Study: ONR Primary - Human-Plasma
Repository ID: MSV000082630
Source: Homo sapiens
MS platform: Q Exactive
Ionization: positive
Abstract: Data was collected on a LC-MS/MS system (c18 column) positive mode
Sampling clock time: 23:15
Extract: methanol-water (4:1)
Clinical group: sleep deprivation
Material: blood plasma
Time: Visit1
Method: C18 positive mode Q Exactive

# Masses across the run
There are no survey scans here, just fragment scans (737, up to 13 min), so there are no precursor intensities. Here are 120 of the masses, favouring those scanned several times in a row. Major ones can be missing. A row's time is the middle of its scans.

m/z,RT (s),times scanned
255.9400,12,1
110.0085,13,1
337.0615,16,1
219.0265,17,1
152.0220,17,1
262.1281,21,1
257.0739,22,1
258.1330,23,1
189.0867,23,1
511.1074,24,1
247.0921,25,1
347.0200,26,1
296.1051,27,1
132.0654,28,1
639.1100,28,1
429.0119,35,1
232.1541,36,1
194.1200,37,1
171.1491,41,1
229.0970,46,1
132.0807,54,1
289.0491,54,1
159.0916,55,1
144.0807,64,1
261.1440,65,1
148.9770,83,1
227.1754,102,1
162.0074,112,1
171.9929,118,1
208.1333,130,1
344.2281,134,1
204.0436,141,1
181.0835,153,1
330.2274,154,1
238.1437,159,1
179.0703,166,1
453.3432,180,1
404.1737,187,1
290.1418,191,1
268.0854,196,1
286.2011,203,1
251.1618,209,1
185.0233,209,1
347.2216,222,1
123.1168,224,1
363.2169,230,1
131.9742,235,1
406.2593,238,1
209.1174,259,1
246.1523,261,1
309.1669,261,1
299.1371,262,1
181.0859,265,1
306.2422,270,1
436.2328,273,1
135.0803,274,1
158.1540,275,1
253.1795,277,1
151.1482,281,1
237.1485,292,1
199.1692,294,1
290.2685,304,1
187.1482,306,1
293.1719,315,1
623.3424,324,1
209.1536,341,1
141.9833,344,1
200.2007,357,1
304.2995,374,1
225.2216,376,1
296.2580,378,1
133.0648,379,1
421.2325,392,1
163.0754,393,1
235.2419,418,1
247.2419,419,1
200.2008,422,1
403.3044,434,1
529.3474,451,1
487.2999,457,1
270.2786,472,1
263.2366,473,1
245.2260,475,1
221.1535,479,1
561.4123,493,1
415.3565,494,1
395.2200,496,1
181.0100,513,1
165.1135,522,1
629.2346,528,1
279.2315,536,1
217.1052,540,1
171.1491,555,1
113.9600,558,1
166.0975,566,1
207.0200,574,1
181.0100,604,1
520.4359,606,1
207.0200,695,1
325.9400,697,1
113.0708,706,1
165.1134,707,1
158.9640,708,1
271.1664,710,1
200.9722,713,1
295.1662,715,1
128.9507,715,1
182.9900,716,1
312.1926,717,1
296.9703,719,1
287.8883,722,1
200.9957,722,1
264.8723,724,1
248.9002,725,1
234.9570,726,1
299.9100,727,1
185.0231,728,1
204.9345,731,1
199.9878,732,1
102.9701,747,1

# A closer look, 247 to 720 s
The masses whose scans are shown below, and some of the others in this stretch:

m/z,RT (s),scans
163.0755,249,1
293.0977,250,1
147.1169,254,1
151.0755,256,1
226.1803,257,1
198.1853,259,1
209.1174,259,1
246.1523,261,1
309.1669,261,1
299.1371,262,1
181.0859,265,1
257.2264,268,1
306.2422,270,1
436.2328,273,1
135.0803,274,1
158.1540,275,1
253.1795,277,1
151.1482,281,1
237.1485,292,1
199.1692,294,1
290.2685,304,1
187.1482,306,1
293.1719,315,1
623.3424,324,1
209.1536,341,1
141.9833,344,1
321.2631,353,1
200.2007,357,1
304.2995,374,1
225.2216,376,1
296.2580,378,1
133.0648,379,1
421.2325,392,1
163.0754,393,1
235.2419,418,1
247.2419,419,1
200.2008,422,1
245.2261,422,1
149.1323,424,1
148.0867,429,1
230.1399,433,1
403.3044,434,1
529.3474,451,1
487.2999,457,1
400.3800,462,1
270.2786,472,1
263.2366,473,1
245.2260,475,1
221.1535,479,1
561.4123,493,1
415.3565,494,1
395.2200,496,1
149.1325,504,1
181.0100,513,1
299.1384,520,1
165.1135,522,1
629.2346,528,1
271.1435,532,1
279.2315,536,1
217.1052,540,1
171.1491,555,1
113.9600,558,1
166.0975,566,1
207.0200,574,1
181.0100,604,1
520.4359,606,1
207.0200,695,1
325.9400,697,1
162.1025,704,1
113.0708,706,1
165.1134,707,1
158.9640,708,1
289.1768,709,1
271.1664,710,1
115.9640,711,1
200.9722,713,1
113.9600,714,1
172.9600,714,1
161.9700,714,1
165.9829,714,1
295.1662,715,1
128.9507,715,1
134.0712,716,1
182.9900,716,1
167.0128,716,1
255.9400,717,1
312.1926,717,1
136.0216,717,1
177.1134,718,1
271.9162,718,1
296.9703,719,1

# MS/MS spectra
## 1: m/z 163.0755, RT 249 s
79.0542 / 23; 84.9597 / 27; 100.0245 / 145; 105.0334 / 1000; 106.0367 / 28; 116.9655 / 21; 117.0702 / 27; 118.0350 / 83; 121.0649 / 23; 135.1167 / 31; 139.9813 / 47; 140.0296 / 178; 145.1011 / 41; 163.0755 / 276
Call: Composition C10H11O2+; not identified further.
Annotated peaks:
105.0334: C7H5O+ (C3H6O lost)
163.0755: C10H11O2+ precursor
Ranked candidates:
3-hydroxypropyl benzoate, O=C(OCCCO)c1ccccc1 as [M+H-H2O]+, p=0.05
Benzoylacetone, CC(=O)CC(=O)c1ccccc1 as [M+H]+, p=0.05
Allyl benzoate, C=CCOC(=O)c1ccccc1 as [M+H]+, p=0.04
none of these, p=0.86

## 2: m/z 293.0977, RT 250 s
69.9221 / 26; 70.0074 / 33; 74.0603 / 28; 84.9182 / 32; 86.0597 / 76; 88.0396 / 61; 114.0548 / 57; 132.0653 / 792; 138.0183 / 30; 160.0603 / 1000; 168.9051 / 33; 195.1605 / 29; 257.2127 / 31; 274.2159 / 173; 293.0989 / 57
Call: [M+H]+ of EDTA (C10H16N2O8); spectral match. O=C(O)CN(CCN(CC(=O)O)CC(=O)O)CC(=O)O. Belongs to Organic acids and derivatives / Carboxylic acids and derivatives.
Annotated peaks:
74.0603: C3H8NO+
86.0597: C4H8NO+
88.0396: C3H6NO2+
114.0548: C5H8NO2+
132.0653: C5H10NO3+
160.0603: C6H10NO4+
293.0989: C10H17N2O8+ precursor

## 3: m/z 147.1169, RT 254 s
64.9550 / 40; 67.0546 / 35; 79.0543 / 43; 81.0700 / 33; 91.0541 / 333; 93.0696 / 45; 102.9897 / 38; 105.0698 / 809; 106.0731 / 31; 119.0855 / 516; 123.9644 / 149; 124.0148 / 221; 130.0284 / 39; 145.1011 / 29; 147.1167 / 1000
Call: Composition C11H15+; not identified further.
Annotated peaks:
67.0546: C5H7+ (C6H8 lost)
79.0543: C6H7+ (C5H8 lost)
81.0700: C6H9+ (C5H6 lost)
91.0541: C7H7+ (C4H8 lost)
93.0696: C7H9+ (C4H6 lost)
105.0698: C8H9+ (C3H6 lost)
119.0855: C9H11+ (C2H4 lost)
147.1167: C11H15+ precursor

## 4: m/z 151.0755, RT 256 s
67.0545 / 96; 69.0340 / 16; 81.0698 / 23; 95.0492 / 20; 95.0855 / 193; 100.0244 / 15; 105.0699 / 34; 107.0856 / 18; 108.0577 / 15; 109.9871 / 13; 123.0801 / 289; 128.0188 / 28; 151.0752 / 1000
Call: Ion C9H11O2+, likely [M+H]+ of C9H10O2; structure open.
Annotated peaks:
67.0545: C5H7+ (C4H4O2 lost)
69.0340: C4H5O+ (C5H6O lost)
81.0698: C6H9+ (C3H2O2 lost)
95.0492: C6H7O+ (C3H4O lost)
95.0855: C7H11+ (C2O2 lost)
105.0699: C8H9+ (CH2O2 lost)
107.0856: C8H11+ (CO2 lost)
123.0801: C8H11O+ (CO lost)
151.0752: C9H11O2+ precursor
Ranked candidates for C9H10O2 [M+H]+:
2-Ethyl-4-(2-furanyl)-2-propenal, CCC(C=O)=Cc1ccco1, p=0.12
2-methyl-3-(3-methylfuran-2-yl)prop-2-enal, CC(C=O)=Cc1occc1C, p=0.06
none of these, p=0.82

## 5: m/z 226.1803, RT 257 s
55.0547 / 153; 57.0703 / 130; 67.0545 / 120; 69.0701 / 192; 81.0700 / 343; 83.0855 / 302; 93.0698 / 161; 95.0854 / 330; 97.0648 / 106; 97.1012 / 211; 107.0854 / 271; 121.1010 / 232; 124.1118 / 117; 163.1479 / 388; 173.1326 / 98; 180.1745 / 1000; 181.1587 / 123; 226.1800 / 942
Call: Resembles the [M+H-H2O]+ spectrum of FA 13:1;O2 (m/z 227.1642); the precursor differs by +HN -O. Ion formula C13H24NO2+. Likely change: O replaced by NH (such as acid to amide). The scaffold is a hypothesis.
Annotated peaks:
55.0547: C4H7+
57.0703: C4H9+
67.0545: C5H7+
69.0701: C5H9+
81.0700: C6H9+
83.0855: C6H11+
93.0698: C7H9+
95.0854: C7H11+
97.0648: C6H9O+
97.1012: C7H13+
107.0854: C8H11+
121.1010: C9H13+
124.1118: C8H14N+
163.1479: C12H19+ (CH5NO2 lost)
180.1745: C12H22N+ (CH2O2 lost)
181.1587: C12H21O+ (CH3NO lost)
226.1800: C13H24NO2+ precursor

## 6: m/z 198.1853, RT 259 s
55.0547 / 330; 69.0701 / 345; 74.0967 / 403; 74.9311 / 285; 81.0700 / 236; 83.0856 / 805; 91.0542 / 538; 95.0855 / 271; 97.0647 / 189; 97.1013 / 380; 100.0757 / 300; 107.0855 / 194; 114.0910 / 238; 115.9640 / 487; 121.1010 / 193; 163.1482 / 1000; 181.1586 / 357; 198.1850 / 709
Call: Composition C12H24NO+; not identified further. Class: Fatty Acyls.
Annotated peaks:
55.0547: C4H7+
69.0701: C5H9+
74.0967: C4H12N+
81.0700: C6H9+
83.0856: C6H11+
91.0542: C7H7+
95.0855: C7H11+
97.0647: C6H9O+
97.1013: C7H13+
100.0757: C5H10NO+ (C7H14 lost)
107.0855: C8H11+
114.0910: C6H12NO+ (C6H12 lost)
121.1010: C9H13+
163.1482: C12H19+ (H2O + NH3 lost)
181.1586: C12H21O+ (NH3 lost)
198.1850: C12H24NO+ precursor
Ranked candidates for C12H25NO2 [M+H-H2O]+:
3-hydroxydodecanamide, CCCCCCCCCC(O)CC(N)=O, p=0.07
CCCCCCC(O)CCCCC(N)=O (in silico), p=0.03
none of these, p=0.90

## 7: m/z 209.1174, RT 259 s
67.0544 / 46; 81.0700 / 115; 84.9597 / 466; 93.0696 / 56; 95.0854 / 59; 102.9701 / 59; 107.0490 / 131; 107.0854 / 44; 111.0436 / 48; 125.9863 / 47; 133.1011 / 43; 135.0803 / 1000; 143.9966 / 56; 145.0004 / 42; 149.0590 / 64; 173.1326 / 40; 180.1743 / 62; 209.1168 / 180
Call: Composition C12H17O3+; not identified further.
Annotated peaks:
67.0544: C5H7+
81.0700: C6H9+
93.0696: C7H9+
95.0854: C7H11+
107.0490: C7H7O+
107.0854: C8H11+
111.0436: C6H7O2+ (C6H10O lost)
133.1011: C10H13+ (C2H4O3 lost)
135.0803: C9H11O+ (C3H6O2 lost)
149.0590: C9H9O2+ (C3H8O lost)
209.1168: C12H17O3+ precursor

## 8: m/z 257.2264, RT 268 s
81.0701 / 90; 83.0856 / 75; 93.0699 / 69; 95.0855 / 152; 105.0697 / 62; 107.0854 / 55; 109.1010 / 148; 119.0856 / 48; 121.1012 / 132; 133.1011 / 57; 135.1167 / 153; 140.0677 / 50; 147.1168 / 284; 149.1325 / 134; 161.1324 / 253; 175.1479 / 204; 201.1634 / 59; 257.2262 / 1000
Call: Composition C19H29+; not identified further. Class: Steroids and steroid derivatives.
Annotated peaks:
81.0701: C6H9+
83.0856: C6H11+
93.0699: C7H9+
95.0855: C7H11+
105.0697: C8H9+
107.0854: C8H11+
109.1010: C8H13+
119.0856: C9H11+
121.1012: C9H13+
133.1011: C10H13+
135.1167: C10H15+
147.1168: C11H15+
149.1325: C11H17+
161.1324: C12H17+ (C7H12 lost)
175.1479: C13H19+ (C6H10 lost)
201.1634: C15H21+ (C4H8 lost)
257.2262: C19H29+ precursor
Ranked candidates:
Androstane-3,17-diol, CC12CCC3C(CCC4CC(O)CCC43C)C1CCC2O as [M+H-2H2O]+, p=0.17
CC12CCCC1C1CC=C3CC(O)CCC3(C)C1CC2 as [M+H-H2O]+, p=0.09
CC12CCCC=C1CCC1C2CCC2(C)C(O)CCC12 as [M+H-H2O]+, p=0.09
none of these, p=0.65

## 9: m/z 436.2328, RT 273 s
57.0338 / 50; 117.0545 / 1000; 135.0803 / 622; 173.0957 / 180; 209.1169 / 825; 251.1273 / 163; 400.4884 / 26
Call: Ion C23H34NO7+, likely [M+NH4]+ of C23H30O7; structure open. Class: Benzene and substituted derivatives.
Annotated peaks:
57.0338: C3H5O+
117.0545: C5H9O3+
135.0803: C9H11O+
173.0957: C12H13O+
209.1169: C12H17O3+
251.1273: C14H19O4+
Ranked candidates for C23H30O7 [M+NH4]+:
CC(=O)OCC(O)COc1ccc(C(C)(C)c2ccc(OCC(O)CO)cc2)cc1 (in silico), p=0.20
CC(=O)OC(CO)COc1ccc(C(C)(C)c2ccc(OCC(O)CO)cc2)cc1 (in silico), p=0.04
none of these, p=0.76

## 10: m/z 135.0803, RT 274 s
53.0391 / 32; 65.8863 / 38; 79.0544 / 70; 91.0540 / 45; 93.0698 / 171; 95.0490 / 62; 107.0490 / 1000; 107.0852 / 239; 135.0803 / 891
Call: Composition C9H11O+; not identified further. Class: Phenol ethers.
Annotated peaks:
79.0544: C6H7+ (C3H4O lost)
91.0540: C7H7+ (C2H4O lost)
93.0698: C7H9+ (C2H2O lost)
95.0490: C6H7O+ (C3H4 lost)
107.0490: C7H7O+ (C2H4 lost)
107.0852: C8H11+ (CO lost)
135.0803: C9H11O+ precursor

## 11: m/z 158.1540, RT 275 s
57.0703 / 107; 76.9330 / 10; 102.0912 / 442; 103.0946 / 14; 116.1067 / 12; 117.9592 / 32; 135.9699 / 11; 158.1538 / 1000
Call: Ion C9H20NO+, likely [M+H]+ of C9H19NO; structure open.
Annotated peaks:
57.0703: C4H9+
102.0912: C5H12NO+ (C4H8 lost)
158.1538: C9H20NO+ precursor

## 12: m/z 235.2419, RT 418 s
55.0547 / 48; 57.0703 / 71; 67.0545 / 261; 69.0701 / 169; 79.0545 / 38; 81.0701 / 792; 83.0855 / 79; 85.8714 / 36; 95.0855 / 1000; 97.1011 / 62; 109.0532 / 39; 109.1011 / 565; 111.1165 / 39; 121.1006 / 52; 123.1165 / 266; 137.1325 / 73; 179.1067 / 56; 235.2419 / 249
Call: Composition C17H31+; not identified further.
Annotated peaks:
55.0547: C4H7+
57.0703: C4H9+
67.0545: C5H7+
69.0701: C5H9+
81.0701: C6H9+
83.0855: C6H11+
95.0855: C7H11+
97.1011: C7H13+
109.1011: C8H13+
121.1006: C9H13+
123.1165: C9H15+
137.1325: C10H17+ (C7H14 lost)
235.2419: C17H31+ precursor
Ranked candidates:
heptadeca-8,10-dien-7-ol, CCCCCCC=CC=CC(O)CCCCCC as [M+H-H2O]+, p=0.14
heptadeca-9,11-dien-8-ol, CCCCCC=CC=CC(O)CCCCCCC as [M+H-H2O]+, p=0.14
heptadeca-7,9-dien-6-ol, CCCCCCCC=CC=CC(O)CCCCC as [M+H-H2O]+, p=0.13
3Z,6Z,9Z-Heptadecatriene, CCC=CCC=CCC=CCCCCCCC as [M+H]+, p=0.08
none of these, p=0.51

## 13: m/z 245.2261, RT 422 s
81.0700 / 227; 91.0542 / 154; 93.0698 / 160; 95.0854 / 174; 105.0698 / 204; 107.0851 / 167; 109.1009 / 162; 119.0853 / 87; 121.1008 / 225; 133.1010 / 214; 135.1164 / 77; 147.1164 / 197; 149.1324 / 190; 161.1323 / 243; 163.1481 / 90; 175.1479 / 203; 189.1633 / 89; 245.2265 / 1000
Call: Composition C18H29+; not identified further.
Annotated peaks:
81.0700: C6H9+
91.0542: C7H7+
93.0698: C7H9+
95.0854: C7H11+
105.0698: C8H9+
107.0851: C8H11+
109.1009: C8H13+
119.0853: C9H11+
121.1008: C9H13+
133.1010: C10H13+
135.1164: C10H15+
147.1164: C11H15+ (C7H14 lost)
149.1324: C11H17+ (C7H12 lost)
161.1323: C12H17+ (C6H12 lost)
163.1481: C12H19+ (C6H10 lost)
175.1479: C13H19+ (C5H10 lost)
189.1633: C14H21+ (C4H8 lost)
245.2265: C18H29+ precursor

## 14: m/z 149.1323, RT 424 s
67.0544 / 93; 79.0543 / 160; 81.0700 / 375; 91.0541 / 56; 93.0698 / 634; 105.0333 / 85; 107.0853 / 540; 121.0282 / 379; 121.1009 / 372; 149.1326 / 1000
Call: Composition C11H17+; not identified further.
Annotated peaks:
67.0544: C5H7+ (C6H10 lost)
79.0543: C6H7+ (C5H10 lost)
81.0700: C6H9+ (C5H8 lost)
91.0541: C7H7+ (C4H10 lost)
93.0698: C7H9+ (C4H8 lost)
107.0853: C8H11+ (C3H6 lost)
121.1009: C9H13+ (C2H4 lost)
149.1326: C11H17+ precursor

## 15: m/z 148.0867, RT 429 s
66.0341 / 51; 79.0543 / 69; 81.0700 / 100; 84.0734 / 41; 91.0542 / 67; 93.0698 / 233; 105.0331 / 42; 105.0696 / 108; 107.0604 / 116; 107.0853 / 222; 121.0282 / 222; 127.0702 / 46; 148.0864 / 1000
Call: Composition C8H10N3+; not identified further. Possibly formed in the source.
Annotated peaks:
66.0341: C4H4N+ (C4H6N2 lost)
79.0543: C6H7+ (C2H3N3 lost)
81.0700: C6H9+ (C2HN3 lost)
91.0542: C7H7+ (CH3N3 lost)
93.0698: C7H9+ (CHN3 lost)
105.0331: C5H3N3+•
107.0604: C6H7N2+ (C2H3N lost)
148.0864: C8H10N3+ precursor

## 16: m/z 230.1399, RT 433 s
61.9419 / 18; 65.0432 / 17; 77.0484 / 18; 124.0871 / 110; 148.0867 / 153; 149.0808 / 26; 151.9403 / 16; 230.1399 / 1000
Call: Composition C12H16N5+; not identified further.
Annotated peaks:
124.0871: C6H10N3+
148.0867: C8H10N3+ (C4H6N2 lost)
230.1399: C12H16N5+ precursor

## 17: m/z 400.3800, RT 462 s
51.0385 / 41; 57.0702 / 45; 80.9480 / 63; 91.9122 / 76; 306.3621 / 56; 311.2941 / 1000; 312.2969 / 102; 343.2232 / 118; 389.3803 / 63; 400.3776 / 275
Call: Composition C24H50NO3+; not identified further.
Annotated peaks:
57.0702: C4H9+
311.2941: C20H39O2+ (C4H11NO lost)
400.3776: C24H50NO3+ precursor
Ranked candidates for C24H50NO3 [M]+:
2-hydroxyethyl-dimethyl-(2-octadecanoyloxyethyl)azanium, CCCCCCCCCCCCCCCCCC(=O)OCC[N+](C)(C)CCO, p=0.46
none of these, p=0.54

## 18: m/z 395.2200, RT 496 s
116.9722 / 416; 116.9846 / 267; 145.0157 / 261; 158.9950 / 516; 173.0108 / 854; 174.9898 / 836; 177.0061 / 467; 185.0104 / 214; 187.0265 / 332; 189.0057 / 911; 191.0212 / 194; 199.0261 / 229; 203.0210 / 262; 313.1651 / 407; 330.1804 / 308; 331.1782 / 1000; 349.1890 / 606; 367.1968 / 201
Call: No formula scored well. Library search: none.

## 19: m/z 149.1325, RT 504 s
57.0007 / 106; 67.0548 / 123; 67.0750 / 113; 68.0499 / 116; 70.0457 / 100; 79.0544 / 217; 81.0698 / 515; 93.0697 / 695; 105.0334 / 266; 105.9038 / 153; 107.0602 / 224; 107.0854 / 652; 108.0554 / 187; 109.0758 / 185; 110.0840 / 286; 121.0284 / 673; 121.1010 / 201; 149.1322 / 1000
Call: Composition C11H17+; not identified further. A better scan would help confirm this.

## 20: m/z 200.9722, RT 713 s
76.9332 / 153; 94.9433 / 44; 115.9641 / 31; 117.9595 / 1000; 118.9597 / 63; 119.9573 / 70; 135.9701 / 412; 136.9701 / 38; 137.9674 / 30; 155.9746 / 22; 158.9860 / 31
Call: Reads as inorganic or metal-containing ion.

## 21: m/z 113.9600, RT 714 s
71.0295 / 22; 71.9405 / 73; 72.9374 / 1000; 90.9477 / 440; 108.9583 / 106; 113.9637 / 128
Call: Reads as inorganic or metal-containing ion.

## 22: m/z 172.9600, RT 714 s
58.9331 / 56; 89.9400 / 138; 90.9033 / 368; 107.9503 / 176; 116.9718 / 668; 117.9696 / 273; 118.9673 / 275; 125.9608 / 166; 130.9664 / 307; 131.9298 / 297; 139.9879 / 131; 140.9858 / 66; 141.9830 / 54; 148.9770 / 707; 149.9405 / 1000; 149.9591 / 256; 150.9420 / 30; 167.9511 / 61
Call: Reads as inorganic or metal-containing ion.

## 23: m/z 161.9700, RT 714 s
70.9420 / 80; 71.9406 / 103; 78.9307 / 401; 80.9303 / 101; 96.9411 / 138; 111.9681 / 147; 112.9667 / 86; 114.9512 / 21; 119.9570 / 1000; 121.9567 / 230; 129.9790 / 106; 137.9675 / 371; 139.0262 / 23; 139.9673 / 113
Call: Reads as inorganic or metal-containing ion.

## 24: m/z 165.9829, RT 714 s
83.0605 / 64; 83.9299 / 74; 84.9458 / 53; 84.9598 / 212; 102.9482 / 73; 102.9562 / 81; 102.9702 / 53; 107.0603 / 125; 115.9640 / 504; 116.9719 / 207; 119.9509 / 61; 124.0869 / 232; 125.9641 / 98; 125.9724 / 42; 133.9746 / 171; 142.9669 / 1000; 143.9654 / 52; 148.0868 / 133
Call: Reads as inorganic or metal-containing ion.

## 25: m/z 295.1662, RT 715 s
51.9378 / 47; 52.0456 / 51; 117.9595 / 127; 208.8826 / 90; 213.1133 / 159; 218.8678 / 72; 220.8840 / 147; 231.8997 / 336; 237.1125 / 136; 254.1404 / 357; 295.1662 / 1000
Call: Ion formula probably C16H19N6+.

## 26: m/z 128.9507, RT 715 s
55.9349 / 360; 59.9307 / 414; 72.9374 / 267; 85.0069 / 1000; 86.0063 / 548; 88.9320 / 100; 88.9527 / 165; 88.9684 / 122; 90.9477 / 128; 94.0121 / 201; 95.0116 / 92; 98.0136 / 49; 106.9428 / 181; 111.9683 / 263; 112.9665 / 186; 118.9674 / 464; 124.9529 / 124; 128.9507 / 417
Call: Reads as inorganic or metal-containing ion.

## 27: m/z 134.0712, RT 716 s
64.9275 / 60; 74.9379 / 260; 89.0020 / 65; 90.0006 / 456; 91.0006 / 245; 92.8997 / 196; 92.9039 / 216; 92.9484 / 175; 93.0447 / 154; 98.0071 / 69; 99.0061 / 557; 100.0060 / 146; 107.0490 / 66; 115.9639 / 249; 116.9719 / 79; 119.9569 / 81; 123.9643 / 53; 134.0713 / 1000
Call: Ion formula probably C7H8N3+. Another ion of the same compound would help confirm this. Some main peaks are unassigned, so the spectrum may be mixed.

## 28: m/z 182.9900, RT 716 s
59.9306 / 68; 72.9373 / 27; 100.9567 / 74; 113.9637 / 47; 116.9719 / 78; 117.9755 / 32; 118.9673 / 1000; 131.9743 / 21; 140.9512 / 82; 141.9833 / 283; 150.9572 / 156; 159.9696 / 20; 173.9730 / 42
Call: Reads as inorganic or metal-containing ion.

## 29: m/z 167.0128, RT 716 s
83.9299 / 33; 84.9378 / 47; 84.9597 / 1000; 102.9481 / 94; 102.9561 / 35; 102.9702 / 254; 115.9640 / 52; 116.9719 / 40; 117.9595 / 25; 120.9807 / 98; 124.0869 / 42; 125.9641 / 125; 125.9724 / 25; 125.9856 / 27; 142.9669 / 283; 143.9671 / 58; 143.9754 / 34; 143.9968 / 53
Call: Reads as inorganic or metal-containing ion.

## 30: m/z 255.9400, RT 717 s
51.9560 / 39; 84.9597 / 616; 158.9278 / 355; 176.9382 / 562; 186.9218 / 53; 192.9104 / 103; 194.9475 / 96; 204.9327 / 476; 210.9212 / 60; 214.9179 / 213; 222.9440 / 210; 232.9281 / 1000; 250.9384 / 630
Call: Reads as inorganic or metal-containing ion.

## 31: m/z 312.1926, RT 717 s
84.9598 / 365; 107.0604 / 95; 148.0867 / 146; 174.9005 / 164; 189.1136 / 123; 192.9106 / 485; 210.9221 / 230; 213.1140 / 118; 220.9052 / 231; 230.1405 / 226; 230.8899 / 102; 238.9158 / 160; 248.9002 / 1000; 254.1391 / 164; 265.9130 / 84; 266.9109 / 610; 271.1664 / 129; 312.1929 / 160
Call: Ion formula probably C16H22N7+. Another ion of the same compound would help confirm this. Some main peaks are unassigned, so the spectrum may be mixed.

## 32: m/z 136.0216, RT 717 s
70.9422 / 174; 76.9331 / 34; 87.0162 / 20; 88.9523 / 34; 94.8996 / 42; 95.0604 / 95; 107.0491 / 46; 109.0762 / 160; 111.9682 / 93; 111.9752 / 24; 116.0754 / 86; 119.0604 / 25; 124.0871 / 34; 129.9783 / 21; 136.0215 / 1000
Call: Reads as inorganic or metal-containing ion.

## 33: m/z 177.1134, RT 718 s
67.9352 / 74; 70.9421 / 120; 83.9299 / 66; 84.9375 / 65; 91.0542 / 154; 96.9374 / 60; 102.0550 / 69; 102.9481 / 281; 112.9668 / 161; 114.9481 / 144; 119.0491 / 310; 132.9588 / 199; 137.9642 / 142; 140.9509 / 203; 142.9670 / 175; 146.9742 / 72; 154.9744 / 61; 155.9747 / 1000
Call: Ion formula probably C9H13N4+. A better scan would help confirm this. Some main peaks are unassigned, so the spectrum may be mixed.

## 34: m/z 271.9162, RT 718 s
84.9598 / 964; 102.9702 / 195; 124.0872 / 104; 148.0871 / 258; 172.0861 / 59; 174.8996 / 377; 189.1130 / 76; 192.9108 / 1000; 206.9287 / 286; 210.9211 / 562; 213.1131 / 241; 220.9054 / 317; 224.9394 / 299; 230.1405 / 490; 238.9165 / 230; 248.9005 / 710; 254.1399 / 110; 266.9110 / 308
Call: Reads as inorganic or metal-containing ion.

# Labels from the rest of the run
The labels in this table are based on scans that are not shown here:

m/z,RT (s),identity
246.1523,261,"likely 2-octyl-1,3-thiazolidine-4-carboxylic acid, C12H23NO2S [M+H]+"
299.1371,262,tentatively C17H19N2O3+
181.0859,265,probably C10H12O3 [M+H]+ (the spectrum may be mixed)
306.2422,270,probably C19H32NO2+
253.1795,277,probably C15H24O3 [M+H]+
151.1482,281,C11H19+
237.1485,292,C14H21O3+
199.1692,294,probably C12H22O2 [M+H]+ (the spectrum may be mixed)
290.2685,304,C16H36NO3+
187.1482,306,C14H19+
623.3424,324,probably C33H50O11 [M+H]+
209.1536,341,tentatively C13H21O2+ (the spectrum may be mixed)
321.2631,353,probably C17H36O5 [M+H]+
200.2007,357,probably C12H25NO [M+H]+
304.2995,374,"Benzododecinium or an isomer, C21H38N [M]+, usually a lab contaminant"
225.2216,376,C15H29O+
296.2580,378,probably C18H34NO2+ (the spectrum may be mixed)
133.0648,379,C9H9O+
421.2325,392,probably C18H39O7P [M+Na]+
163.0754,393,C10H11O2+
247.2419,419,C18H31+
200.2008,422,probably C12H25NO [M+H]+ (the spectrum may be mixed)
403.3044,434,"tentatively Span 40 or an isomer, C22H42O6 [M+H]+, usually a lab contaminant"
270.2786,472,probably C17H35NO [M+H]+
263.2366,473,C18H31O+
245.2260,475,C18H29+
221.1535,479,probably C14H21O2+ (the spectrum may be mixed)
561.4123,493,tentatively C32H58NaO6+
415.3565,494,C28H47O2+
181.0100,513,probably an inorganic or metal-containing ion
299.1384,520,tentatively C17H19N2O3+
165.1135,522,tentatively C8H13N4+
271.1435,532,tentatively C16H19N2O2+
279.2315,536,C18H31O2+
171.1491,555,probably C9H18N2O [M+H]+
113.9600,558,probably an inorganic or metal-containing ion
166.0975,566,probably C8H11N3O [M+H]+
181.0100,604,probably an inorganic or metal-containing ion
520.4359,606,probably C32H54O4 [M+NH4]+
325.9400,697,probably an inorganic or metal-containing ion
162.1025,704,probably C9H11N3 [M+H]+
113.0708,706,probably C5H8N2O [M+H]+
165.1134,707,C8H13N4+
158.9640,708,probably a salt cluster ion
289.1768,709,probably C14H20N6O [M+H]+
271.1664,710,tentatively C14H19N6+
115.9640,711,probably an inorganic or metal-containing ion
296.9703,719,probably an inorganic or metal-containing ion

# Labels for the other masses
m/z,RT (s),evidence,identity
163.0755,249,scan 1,C10H11O2+
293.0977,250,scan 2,"putatively EDTA, C10H16N2O8 [M+H]+, usually a lab contaminant"
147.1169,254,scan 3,C11H15+
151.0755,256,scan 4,probably C9H10O2 [M+H]+
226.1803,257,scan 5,C13H24NO2+
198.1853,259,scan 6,C12H24NO+
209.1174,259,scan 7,C12H17O3+
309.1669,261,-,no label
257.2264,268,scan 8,C19H29+
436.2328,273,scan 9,probably C23H30O7 [M+NH4]+
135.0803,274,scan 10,C9H11O+
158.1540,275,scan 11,probably C9H19NO [M+H]+
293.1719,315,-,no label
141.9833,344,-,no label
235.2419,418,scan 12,C17H31+
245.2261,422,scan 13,C18H29+
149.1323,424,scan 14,C11H17+
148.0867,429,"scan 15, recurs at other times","C8H10N3+ (perhaps background, or a peak's tail)"
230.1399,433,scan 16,C12H16N5+
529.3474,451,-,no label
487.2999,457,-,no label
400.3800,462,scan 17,C24H50NO3+
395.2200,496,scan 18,no label
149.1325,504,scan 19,probably C11H17+
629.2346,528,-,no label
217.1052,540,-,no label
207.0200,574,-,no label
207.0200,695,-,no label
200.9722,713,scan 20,probably an inorganic or metal-containing ion
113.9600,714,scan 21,probably an inorganic or metal-containing ion
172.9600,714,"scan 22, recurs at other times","probably an inorganic or metal-containing ion (perhaps background, or a peak's tail)"
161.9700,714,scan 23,probably an inorganic or metal-containing ion
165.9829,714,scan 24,probably an inorganic or metal-containing ion
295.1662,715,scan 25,tentatively C16H19N6+
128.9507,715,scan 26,probably an inorganic or metal-containing ion
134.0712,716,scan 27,tentatively C7H8N3+ (the spectrum may be mixed)
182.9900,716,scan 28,probably an inorganic or metal-containing ion
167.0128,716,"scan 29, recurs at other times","probably an inorganic or metal-containing ion (perhaps background, or a peak's tail)"
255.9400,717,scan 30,probably an inorganic or metal-containing ion
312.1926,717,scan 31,tentatively C16H22N7+ (the spectrum may be mixed)
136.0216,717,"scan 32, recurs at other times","probably an inorganic or metal-containing ion (perhaps background, or a peak's tail)"
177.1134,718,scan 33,tentatively C9H13N4+ (the spectrum may be mixed)
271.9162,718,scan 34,probably an inorganic or metal-containing ion